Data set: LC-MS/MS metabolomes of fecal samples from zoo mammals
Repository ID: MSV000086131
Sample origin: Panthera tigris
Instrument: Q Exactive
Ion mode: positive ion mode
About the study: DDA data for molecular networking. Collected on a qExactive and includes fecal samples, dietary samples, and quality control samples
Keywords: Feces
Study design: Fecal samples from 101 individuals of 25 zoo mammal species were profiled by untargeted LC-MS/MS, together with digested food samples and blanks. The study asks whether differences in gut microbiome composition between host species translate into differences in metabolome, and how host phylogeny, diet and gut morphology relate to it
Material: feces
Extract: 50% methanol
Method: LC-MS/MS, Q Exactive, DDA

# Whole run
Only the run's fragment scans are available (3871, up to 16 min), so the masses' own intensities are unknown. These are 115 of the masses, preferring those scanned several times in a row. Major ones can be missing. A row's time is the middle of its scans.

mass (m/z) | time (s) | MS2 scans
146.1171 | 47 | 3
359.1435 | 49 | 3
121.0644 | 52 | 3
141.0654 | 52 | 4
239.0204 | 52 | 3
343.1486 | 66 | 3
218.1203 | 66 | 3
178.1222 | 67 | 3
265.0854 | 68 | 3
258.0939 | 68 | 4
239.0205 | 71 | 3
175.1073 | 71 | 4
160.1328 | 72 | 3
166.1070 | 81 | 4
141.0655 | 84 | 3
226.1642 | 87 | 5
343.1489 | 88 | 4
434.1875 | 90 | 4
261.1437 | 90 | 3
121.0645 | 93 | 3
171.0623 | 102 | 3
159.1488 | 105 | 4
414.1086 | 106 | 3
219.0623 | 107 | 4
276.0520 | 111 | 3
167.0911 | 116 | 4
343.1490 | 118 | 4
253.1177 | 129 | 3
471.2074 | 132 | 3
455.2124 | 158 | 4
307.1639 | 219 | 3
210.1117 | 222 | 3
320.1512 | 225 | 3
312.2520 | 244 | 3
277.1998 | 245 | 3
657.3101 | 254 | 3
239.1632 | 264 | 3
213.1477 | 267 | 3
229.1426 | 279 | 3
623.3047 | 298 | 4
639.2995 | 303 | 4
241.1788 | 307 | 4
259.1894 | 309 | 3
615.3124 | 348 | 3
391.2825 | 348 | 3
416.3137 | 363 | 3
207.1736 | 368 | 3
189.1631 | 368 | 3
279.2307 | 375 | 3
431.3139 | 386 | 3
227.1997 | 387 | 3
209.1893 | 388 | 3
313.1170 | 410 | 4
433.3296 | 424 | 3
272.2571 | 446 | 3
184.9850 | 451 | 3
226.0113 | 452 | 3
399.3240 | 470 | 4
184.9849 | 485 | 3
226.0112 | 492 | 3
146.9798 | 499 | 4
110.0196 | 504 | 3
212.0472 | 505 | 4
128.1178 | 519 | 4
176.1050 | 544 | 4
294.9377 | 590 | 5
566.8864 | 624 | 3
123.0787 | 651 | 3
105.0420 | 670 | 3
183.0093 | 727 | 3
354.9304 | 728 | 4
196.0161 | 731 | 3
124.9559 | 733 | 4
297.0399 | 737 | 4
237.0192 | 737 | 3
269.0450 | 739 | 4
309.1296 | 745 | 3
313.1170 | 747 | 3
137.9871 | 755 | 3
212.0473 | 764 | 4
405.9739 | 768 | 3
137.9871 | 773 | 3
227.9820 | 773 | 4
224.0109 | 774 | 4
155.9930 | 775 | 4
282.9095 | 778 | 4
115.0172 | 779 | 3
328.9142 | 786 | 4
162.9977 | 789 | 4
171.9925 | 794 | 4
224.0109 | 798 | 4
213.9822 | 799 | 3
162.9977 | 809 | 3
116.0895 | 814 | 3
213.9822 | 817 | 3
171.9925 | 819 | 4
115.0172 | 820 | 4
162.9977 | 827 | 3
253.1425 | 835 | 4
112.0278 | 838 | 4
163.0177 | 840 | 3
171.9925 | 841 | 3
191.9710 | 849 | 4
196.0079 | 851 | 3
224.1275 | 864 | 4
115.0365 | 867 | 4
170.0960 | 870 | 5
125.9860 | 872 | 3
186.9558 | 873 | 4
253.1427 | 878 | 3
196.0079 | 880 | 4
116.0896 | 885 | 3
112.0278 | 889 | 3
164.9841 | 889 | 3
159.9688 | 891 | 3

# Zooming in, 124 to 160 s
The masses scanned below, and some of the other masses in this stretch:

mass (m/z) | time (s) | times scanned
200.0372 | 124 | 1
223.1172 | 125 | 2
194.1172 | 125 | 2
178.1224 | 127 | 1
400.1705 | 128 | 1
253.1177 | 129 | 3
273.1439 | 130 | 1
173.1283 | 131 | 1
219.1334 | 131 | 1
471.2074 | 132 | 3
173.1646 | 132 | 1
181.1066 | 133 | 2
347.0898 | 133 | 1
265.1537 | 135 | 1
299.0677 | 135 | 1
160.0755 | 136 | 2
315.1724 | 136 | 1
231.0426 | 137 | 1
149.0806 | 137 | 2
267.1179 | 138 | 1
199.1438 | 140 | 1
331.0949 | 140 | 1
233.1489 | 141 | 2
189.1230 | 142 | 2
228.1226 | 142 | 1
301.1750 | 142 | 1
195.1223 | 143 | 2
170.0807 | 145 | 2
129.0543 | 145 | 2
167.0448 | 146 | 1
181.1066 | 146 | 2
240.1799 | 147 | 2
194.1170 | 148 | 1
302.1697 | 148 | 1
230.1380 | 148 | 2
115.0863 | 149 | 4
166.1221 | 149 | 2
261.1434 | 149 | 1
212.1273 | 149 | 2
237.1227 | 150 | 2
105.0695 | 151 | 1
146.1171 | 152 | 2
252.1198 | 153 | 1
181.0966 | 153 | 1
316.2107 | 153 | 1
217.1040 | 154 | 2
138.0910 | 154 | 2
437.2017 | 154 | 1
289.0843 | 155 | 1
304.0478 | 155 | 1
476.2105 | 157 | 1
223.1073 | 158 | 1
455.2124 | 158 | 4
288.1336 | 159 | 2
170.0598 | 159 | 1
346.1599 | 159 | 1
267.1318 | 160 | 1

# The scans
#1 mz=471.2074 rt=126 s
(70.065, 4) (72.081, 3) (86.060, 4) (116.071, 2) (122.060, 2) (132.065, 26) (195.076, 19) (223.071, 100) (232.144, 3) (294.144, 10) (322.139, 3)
Formula candidates: C20H31N4O9+, score 0.20. Small ions: 132.065 C5H10NO3+.

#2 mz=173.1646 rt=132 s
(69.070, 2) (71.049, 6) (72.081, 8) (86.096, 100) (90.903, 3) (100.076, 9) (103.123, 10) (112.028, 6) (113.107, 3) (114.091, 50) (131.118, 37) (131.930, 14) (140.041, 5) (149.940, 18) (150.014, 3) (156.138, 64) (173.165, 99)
Likely formula C9H20N2O ([M+H]+, ion C9H21N2O+). Class: Carboximidic acids and derivatives.
Chance of each structure for C9H20N2O [M+H]+:
- N-(5-aminopentyl)butanamide, CCCC(=O)NCCCCCN (in silico), p=0.10
- N-(5-aminopentyl)-2-methylpropanamide, CC(C)C(=O)NCCCCCN, p=0.09
- other, p=0.81
Assigned peaks:
- 71.049: C4H7O+
- 72.081: C4H10N+
- 86.096: C5H12N+ loss of C4H9NO
- 100.076: C5H10NO+ loss of C4H11N
- 103.123: C5H15N2+ loss of C4H6O
- 114.091: C6H12NO+ loss of C3H9N
- 131.118: C6H15N2O+ loss of C3H6
- 156.138: C9H18NO+ loss of NH3
- 173.165: C9H21N2O+ (precursor)

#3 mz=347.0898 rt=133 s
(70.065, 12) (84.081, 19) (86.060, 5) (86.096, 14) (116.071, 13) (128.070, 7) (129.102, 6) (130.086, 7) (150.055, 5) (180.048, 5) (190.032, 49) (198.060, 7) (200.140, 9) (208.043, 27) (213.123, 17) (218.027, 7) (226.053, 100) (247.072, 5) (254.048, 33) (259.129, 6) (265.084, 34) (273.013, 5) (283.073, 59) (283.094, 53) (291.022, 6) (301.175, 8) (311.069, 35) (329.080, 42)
Precursor loses H2O to 329.080, 2 H2O to 311.069. Small ions: 130.086 C6H12NO2+, 129.102 C6H13N2O+, 128.070 C6H10NO2+, 116.071 C5H10NO2+, 86.096 C5H12N+, 84.081 C5H10N+, 70.065 C4H8N+. Often a marker: 84.081 (lysine or pipecolate immonium); isomers are possible.

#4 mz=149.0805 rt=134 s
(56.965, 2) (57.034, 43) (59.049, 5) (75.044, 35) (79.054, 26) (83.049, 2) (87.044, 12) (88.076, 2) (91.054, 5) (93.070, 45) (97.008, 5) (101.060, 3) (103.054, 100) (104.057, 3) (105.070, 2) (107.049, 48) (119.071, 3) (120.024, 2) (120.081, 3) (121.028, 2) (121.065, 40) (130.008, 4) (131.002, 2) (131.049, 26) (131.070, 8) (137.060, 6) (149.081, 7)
Ion formula probably C6H13O4+. Some main peaks are unassigned, so the spectrum may be mixed.

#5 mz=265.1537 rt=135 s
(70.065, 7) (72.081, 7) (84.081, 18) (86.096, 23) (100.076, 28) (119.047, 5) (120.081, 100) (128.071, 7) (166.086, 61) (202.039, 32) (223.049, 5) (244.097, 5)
Likely formula C14H20N2O3 ([M+H]+, ion C14H21N2O3+). Class: Carboxylic acids and derivatives.
Chance of each structure for C14H20N2O3 [M+H]+:
- 2-[(4-amino-2-methylbutanoyl)amino]-3-phenylpropanoic acid, CC(CCN)C(=O)NC(Cc1ccccc1)C(=O)O, p=0.06
- 2-(5-aminopentanoylamino)-3-phenylpropanoic acid, NCCCCC(=O)NC(Cc1ccccc1)C(=O)O, p=0.05
- other, p=0.89
Assigned peaks:
- 70.065: C4H8N+
- 72.081: C4H10N+
- 84.081: C5H10N+
- 86.096: C5H12N+
- 100.076: C5H10NO+
- 120.081: C8H10N+
- 128.071: C6H10NO2+
- 166.086: C9H12NO2+ loss of C5H9NO

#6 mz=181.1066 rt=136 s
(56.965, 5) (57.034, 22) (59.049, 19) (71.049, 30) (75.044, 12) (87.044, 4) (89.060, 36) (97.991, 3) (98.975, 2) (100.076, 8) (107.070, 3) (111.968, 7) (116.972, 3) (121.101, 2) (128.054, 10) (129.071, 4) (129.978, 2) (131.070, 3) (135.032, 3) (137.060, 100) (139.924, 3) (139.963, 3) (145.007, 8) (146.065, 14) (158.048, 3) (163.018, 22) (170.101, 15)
Likely formula C7H16O5 ([M+H]+, ion C7H17O5+). Some main peaks are unassigned, so the spectrum may be mixed.

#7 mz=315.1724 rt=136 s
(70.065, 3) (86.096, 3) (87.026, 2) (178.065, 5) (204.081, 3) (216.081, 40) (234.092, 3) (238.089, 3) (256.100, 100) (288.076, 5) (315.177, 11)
Formula candidates: C15H27N2O3S+, score 0.80. Top candidate: [M+H]+ of C15H26N2O3S. Precursor loses C3H9N to 256.100.

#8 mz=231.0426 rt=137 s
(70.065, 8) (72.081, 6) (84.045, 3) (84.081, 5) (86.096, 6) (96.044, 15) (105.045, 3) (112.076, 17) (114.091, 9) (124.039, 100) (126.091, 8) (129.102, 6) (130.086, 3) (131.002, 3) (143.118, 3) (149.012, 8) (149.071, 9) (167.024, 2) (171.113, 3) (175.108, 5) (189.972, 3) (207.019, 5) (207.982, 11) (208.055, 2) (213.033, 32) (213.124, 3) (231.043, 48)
Likely formula C8H10N2O4S ([M+H]+, ion C8H11N2O4S+).
Chance of each structure for C8H10N2O4S [M+H]+:
- O=C(NCCS(=O)(=O)O)c1ccccn1 (in silico), p=0.22
- other, p=0.78
Assigned peaks:
- 70.065: C4H8N+
- 84.081: C5H10N+
- 96.044: C5H6NO+
- 112.076: C6H10NO+
- 124.039: C6H6NO2+
- 149.071: C8H9N2O+ loss of H2O3S
- 213.033: C8H9N2O3S+ loss of H2O
- 231.043: C8H11N2O4S+ (precursor)

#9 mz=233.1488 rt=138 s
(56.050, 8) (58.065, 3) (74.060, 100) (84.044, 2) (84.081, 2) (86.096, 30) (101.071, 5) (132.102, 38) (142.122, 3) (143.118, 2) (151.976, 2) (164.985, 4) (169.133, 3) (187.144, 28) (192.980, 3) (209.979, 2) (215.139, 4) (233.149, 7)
Likely formula C10H20N2O4 ([M+H]+, ion C10H21N2O4+). Class: Carboxylic acids and derivatives.
Assigned peaks:
- 56.050: C3H6N+
- 74.060: C3H8NO+
- 86.096: C5H12N+
- 101.071: C4H9N2O+
- 132.102: C6H14NO2+
- 187.144: C9H19N2O2+ loss of CH2O2
- 233.149: C10H21N2O4+ (precursor)

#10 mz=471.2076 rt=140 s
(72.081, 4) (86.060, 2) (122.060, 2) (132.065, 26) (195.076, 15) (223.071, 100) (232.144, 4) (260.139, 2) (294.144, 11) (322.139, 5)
Formula candidates: C20H31N4O9+, score 0.12. Small ions: 132.065 C5H10NO3+.

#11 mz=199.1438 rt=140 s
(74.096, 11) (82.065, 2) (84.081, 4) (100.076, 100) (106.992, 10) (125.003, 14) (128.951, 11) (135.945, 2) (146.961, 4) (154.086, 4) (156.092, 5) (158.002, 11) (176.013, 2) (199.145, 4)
Composition C10H19N2O2+; not identified further.
Assigned peaks:
- 74.096: C4H12N+
- 84.081: C5H10N+
- 100.076: C5H10NO+ loss of C5H9NO
- 199.145: C10H19N2O2+ (precursor)

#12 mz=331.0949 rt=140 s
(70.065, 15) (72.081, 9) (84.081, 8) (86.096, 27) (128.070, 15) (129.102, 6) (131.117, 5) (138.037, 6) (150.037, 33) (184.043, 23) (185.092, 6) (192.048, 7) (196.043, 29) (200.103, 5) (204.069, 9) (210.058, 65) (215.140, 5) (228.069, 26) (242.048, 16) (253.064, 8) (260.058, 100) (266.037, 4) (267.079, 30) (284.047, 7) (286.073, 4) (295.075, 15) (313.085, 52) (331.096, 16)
Ion formula probably C13H19N2O6S+.
Assigned peaks:
- 70.065: C4H8N+
- 72.081: C4H10N+
- 84.081: C5H10N+
- 86.096: C5H12N+
- 128.070: C6H10NO2+
- 129.102: C6H13N2O+
- 131.117: C6H15N2O+
- 138.037: C7H8NS+
- 150.037: C8H8NS+
- 184.043: C8H10NO2S+
- 185.092: C8H13N2O3+
- 192.048: C10H10NOS+
- 196.043: C9H10NO2S+
- 204.069: C8H14NO3S+
- 210.058: C10H12NO2S+
- 215.140: C10H19N2O3+
- 228.069: C10H14NO3S+
- 242.048: C10H12NO4S+ loss of C3H7NO2
- 253.064: C11H13N2O3S+ loss of C2H6O3
- 260.058: C10H14NO5S+ loss of C3H5NO
- 267.079: C12H15N2O3S+ loss of CH2O2 + H2O
- 286.073: C12H16NO5S+ loss of CH3NO
- 295.075: C13H15N2O4S+ loss of 2 H2O
- 313.085: C13H17N2O5S+ loss of H2O
- 331.096: C13H19N2O6S+ (precursor)

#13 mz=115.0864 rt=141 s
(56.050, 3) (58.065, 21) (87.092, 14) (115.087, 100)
[M+H]+ of C5H10N2O; best candidate, uncertain: 1,3-Dimethyl-2-imidazolidinone, CN1CCN(C)C1=O.
Chance of each structure for C5H10N2O [M+H]+:
- 1,3-Dimethyl-2-imidazolidinone, CN1CCN(C)C1=O, p=0.68
- 1-methylpiperazin-2-one, CN1CCNCC1=O, p=0.07
- other, p=0.25
Assigned peaks:
- 56.050: C3H6N+ loss of C2H5NO
- 58.065: C3H8N+ loss of C2H3NO
- 87.092: C4H11N2+ loss of CO
- 115.087: C5H11N2O+ (precursor)

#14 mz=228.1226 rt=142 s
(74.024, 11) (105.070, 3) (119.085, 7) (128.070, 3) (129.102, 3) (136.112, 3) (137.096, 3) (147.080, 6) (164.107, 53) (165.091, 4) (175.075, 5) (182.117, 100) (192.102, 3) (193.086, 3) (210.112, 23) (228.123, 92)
Likely formula C11H17NO4 ([M+H]+, ion C11H18NO4+). Class: Carboxylic acids and derivatives.
Assigned peaks:
- 74.024: C2H4NO2+
- 119.085: C9H11+
- 147.080: C10H11O+
- 164.107: C10H14NO+ loss of CH2O2 + H2O
- 165.091: C10H13O2+ loss of CH5NO2
- 175.075: C11H11O2+ loss of 2 H2O + NH3
- 182.117: C10H16NO2+ loss of CH2O2
- 210.112: C11H16NO3+ loss of H2O
- 228.123: C11H18NO4+ (precursor)

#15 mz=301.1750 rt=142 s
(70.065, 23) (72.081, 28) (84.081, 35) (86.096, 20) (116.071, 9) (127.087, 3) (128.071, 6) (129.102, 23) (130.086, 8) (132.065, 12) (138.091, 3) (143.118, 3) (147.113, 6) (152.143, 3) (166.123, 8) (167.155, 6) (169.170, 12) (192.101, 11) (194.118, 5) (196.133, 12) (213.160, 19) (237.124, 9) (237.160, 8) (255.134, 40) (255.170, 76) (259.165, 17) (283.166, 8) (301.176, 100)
C14H25N2O5+ fits the precursor's mass; [M+H]+ of C14H24N2O5. Structure not assigned.
Assigned peaks:
- 70.065: C4H8N+
- 72.081: C4H10N+
- 84.081: C5H10N+
- 86.096: C5H12N+
- 116.071: C5H10NO2+
- 127.087: C6H11N2O+
- 128.071: C6H10NO2+
- 129.102: C6H13N2O+
- 130.086: C6H12NO2+
- 132.065: C5H10NO3+
- 138.091: C8H12NO+
- 143.118: C7H15N2O+
- 147.113: C6H15N2O2+
- 152.143: C10H18N+
- 166.123: C10H16NO+
- 167.155: C10H19N2+
- 169.170: C10H21N2+
- 192.101: C11H14NO2+
- 194.118: C11H16NO2+
- 196.133: C11H18NO2+
- 213.160: C11H21N2O2+ loss of C3H4O3
- 237.124: C12H17N2O3+
- 237.160: C13H21N2O2+ loss of CH2O2 + H2O
- 255.134: C12H19N2O4+ loss of C2H6O
- 255.170: C13H23N2O3+ loss of CH2O2
- 259.165: C12H23N2O4+ loss of C2H2O
- 283.166: C14H23N2O4+ loss of H2O
- 301.176: C14H25N2O5+ (precursor)

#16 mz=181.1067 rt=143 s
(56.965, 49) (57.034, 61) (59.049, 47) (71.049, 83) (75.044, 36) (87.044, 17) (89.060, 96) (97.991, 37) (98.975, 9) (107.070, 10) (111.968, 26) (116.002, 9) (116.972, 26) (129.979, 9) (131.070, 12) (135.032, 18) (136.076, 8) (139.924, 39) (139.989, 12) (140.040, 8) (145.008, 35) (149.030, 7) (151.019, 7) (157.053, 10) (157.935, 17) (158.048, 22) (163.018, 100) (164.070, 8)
Likely formula C7H16O5 ([M+H]+, ion C7H17O5+).

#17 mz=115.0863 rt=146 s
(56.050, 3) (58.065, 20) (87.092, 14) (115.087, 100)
[M+H]+ of C5H10N2O; best candidate, uncertain: 1,3-Dimethyl-2-imidazolidinone, CN1CCN(C)C1=O.
Chance of each structure for C5H10N2O [M+H]+:
- 1,3-Dimethyl-2-imidazolidinone, CN1CCN(C)C1=O, p=0.68
- 1-methylpiperazin-2-one, CN1CCNCC1=O, p=0.07
- other, p=0.25
Assigned peaks:
- 56.050: C3H6N+ loss of C2H5NO
- 58.065: C3H8N+ loss of C2H3NO
- 87.092: C4H11N2+ loss of CO
- 115.087: C5H11N2O+ (precursor)

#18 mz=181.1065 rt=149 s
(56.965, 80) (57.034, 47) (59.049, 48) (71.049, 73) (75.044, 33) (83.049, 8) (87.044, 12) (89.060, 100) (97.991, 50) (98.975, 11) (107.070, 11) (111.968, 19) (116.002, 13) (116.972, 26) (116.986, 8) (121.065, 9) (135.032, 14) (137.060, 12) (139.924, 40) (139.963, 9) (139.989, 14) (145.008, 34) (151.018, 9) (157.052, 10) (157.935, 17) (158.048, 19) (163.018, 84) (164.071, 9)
Likely formula C7H16O5 ([M+H]+, ion C7H17O5+). Some main peaks are unassigned, so the spectrum may be mixed.

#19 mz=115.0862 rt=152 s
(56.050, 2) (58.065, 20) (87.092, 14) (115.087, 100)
[M+H]+ of C5H10N2O; best candidate, uncertain: 1,3-Dimethyl-2-imidazolidinone, CN1CCN(C)C1=O.
Chance of each structure for C5H10N2O [M+H]+:
- 1,3-Dimethyl-2-imidazolidinone, CN1CCN(C)C1=O, p=0.68
- 1-methylpiperazin-2-one, CN1CCNCC1=O, p=0.07
- other, p=0.25
Assigned peaks:
- 56.050: C3H6N+ loss of C2H5NO
- 58.065: C3H8N+ loss of C2H3NO
- 87.092: C4H11N2+ loss of CO
- 115.087: C5H11N2O+ (precursor)

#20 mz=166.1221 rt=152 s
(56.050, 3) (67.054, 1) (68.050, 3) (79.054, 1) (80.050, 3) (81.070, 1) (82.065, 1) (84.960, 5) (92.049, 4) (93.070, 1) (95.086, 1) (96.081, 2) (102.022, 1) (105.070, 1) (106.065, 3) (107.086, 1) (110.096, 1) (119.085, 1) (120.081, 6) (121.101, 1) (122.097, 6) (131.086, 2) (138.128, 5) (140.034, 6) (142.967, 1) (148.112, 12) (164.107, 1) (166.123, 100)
Ion formula probably C10H16NO+.
Assigned peaks:
- 56.050: C3H6N+
- 67.054: C5H7+ loss of C5H9NO
- 68.050: C4H6N+ loss of C6H10O
- 79.054: C6H7+ loss of C4H9NO
- 80.050: C5H6N+ loss of C5H10O
- 81.070: C6H9+ loss of C4H7NO
- 82.065: C5H8N+ loss of C5H8O
- 92.049: C6H6N+ loss of C4H10O
- 93.070: C7H9+ loss of C3H7NO
- 95.086: C7H11+ loss of C3H5NO
- 96.081: C6H10N+ loss of C4H6O
- 105.070: C8H9+ loss of C2H7NO
- 106.065: C7H8N+ loss of C3H8O
- 107.086: C8H11+ loss of C2H5NO
- 110.096: C7H12N+ loss of C3H4O
- 119.085: C9H11+ loss of CH5NO
- 120.081: C8H10N+ loss of C2H6O
- 121.101: C9H13+ loss of CH3NO
- 122.097: C8H12N+ loss of C2H4O
- 131.086: C10H11+ loss of H2O + NH3
- 138.128: C9H16N+ loss of CO
- 148.112: C10H14N+ loss of H2O
- 166.123: C10H16NO+ (precursor)

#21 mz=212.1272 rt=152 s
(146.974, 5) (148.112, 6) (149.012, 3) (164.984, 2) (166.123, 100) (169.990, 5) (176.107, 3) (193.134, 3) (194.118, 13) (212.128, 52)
Composition C11H18NO3+; not identified further. Class: Carboxylic acids and derivatives.
Assigned peaks:
- 148.112: C10H14N+ loss of CH2O2 + H2O
- 166.123: C10H16NO+ loss of CH2O2
- 194.118: C11H16NO2+ loss of H2O
- 212.128: C11H18NO3+ (precursor)

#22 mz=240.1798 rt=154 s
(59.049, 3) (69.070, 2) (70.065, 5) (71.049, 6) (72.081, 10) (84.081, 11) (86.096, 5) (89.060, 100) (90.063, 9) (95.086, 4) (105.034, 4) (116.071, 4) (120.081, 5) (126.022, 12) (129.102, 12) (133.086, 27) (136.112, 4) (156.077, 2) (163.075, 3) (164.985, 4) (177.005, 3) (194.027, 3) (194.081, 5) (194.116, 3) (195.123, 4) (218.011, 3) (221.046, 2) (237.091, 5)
Ion formula probably C10H26NO5+.
Chance of each structure for C10H22O5 [M+NH4]+:
- 3,6,9,12-Tetraoxatetradecan-1-ol, CCOCCOCCOCCOCCO, p=0.48
- other, p=0.52
Assigned peaks:
- 71.049: C4H7O+
- 89.060: C4H9O2+
- 95.086: C7H11+
- 195.123: C8H19O5+ loss of C2H7N

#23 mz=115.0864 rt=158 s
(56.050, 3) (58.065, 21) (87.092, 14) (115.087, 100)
[M+H]+ of C5H10N2O; best candidate, uncertain: 1,3-Dimethyl-2-imidazolidinone, CN1CCN(C)C1=O.
Chance of each structure for C5H10N2O [M+H]+:
- 1,3-Dimethyl-2-imidazolidinone, CN1CCN(C)C1=O, p=0.68
- 1-methylpiperazin-2-one, CN1CCNCC1=O, p=0.07
- other, p=0.25
Assigned peaks:
- 56.050: C3H6N+ loss of C2H5NO
- 58.065: C3H8N+ loss of C2H3NO
- 87.092: C4H11N2+ loss of CO
- 115.087: C5H11N2O+ (precursor)

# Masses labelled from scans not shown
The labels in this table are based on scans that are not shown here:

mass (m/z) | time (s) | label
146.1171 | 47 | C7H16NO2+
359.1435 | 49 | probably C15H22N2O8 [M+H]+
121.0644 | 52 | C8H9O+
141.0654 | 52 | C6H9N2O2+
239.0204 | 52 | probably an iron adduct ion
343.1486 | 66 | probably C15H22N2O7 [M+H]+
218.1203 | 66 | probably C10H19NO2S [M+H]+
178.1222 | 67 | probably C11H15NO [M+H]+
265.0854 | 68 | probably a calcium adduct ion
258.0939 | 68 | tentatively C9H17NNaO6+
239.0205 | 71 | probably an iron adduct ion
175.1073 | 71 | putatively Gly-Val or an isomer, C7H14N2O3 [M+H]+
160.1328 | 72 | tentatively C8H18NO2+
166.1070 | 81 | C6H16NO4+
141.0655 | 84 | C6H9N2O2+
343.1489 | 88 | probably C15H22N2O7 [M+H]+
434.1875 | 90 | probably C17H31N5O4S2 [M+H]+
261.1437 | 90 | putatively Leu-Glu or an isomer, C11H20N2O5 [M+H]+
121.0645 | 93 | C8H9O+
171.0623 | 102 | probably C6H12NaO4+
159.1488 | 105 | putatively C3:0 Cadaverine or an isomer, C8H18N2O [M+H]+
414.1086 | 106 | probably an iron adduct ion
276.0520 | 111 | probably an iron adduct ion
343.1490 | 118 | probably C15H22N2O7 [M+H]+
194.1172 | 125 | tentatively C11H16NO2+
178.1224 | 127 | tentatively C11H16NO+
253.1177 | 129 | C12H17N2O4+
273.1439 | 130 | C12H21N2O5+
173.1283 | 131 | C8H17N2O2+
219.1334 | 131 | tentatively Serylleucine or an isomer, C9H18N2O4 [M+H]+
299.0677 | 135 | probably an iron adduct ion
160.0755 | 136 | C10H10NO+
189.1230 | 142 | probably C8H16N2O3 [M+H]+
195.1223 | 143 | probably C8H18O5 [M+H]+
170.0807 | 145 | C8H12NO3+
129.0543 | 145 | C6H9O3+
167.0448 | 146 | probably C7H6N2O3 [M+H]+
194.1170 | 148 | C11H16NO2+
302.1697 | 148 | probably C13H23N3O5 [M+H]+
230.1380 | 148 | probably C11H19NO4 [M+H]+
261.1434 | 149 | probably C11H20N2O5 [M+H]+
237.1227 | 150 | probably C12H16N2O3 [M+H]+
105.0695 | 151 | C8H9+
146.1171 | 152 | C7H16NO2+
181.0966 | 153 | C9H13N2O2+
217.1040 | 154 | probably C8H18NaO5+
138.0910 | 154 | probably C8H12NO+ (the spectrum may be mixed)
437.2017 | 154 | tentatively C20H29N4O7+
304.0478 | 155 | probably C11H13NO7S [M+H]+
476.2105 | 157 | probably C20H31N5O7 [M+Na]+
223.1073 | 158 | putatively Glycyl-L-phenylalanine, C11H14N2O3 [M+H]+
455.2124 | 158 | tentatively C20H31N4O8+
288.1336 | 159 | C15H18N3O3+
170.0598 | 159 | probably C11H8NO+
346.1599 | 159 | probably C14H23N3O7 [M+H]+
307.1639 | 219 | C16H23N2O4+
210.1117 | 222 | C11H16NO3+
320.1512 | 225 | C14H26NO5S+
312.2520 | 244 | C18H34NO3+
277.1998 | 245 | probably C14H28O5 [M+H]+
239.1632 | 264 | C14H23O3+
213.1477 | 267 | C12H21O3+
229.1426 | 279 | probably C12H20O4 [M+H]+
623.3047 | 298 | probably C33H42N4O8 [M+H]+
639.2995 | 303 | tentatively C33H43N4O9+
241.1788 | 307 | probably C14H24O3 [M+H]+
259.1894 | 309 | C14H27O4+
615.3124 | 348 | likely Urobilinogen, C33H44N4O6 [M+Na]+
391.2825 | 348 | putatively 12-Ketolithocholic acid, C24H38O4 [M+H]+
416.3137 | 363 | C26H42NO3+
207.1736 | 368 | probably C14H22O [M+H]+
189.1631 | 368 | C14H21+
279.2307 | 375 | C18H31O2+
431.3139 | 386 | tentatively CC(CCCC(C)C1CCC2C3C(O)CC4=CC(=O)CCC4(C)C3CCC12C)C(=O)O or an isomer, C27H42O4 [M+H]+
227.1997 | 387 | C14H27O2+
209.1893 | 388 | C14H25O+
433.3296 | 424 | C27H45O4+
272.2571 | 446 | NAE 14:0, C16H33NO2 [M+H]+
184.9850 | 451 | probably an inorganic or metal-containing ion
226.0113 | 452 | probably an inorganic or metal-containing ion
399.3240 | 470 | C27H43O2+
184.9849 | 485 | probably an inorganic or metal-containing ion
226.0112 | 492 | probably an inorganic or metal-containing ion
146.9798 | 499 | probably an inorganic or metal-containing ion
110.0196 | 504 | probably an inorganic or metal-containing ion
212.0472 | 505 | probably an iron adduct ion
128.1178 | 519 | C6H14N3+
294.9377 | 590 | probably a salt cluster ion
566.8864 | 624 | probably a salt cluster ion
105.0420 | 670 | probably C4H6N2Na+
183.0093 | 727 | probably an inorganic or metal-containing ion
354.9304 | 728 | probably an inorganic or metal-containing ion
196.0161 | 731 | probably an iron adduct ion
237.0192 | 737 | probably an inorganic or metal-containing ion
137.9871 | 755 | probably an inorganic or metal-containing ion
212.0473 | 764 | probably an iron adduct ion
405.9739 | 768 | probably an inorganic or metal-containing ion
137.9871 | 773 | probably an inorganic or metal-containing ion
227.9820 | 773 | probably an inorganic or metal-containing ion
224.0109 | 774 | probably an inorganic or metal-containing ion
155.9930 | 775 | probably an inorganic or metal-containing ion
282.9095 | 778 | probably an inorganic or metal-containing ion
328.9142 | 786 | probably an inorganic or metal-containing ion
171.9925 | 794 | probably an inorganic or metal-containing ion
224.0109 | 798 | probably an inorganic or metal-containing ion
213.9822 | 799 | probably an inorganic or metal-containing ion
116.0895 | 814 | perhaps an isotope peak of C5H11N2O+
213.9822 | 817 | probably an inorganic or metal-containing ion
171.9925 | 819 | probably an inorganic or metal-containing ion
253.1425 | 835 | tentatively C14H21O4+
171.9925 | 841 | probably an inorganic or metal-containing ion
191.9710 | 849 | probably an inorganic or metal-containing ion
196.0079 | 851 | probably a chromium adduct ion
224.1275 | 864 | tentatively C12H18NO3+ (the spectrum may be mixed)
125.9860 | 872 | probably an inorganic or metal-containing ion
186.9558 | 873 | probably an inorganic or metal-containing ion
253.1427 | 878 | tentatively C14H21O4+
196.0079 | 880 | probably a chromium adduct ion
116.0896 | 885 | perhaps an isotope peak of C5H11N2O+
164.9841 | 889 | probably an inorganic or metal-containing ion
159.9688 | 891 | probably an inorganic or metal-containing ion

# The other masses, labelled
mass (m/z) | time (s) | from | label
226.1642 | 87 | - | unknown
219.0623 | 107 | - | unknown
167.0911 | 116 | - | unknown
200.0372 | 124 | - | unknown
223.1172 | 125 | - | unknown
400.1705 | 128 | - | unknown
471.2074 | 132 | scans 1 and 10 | unknown
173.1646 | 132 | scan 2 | probably C9H20N2O [M+H]+
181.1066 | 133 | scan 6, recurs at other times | probably C7H16O5 [M+H]+ (the spectrum may be mixed) (perhaps background, or a peak's tail)
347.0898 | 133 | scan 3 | unknown
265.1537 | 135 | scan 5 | probably C14H20N2O3 [M+H]+
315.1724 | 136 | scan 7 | unknown
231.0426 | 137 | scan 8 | probably C8H10N2O4S [M+H]+
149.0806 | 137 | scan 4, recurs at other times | tentatively C6H13O4+ (the spectrum may be mixed) (perhaps background, or a peak's tail)
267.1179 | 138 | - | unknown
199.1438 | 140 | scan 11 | C10H19N2O2+
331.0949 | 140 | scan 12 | tentatively C13H19N2O6S+
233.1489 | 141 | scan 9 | probably C10H20N2O4 [M+H]+
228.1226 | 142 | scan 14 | probably C11H17NO4 [M+H]+
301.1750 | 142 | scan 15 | probably C14H24N2O5 [M+H]+
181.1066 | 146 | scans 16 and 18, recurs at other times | probably C7H16O5 [M+H]+ (perhaps background, or a peak's tail)
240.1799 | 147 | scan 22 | tentatively C10H26NO5+
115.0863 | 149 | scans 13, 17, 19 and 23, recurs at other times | tentatively 1,3-Dimethyl-2-imidazolidinone, C5H10N2O [M+H]+ (perhaps background, or a peak's tail)
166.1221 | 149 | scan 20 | tentatively C10H16NO+
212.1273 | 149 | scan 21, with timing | probably [M+H-H2O]+ of the molecule that gives 230.1380 (C11H19NO4)
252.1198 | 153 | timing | probably [M+Na]+ of the molecule that gives 230.1380 (C11H19NO4)
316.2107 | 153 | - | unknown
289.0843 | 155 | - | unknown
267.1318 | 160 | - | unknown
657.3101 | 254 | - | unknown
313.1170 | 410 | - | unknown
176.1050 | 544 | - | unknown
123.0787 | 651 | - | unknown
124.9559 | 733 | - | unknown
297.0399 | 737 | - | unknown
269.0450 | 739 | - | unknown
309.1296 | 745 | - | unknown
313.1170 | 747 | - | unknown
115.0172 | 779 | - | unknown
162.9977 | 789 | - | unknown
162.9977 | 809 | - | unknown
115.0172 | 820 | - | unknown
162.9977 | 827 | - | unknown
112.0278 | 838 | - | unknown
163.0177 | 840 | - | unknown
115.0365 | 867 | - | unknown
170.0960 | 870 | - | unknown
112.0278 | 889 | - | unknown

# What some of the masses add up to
- At 148 s, 3 masses probably come from one molecule, C11H19NO4: 230.1380 [M+H]+, 252.1198 [M+Na]+ and 212.1273 [M+H-H2O]+.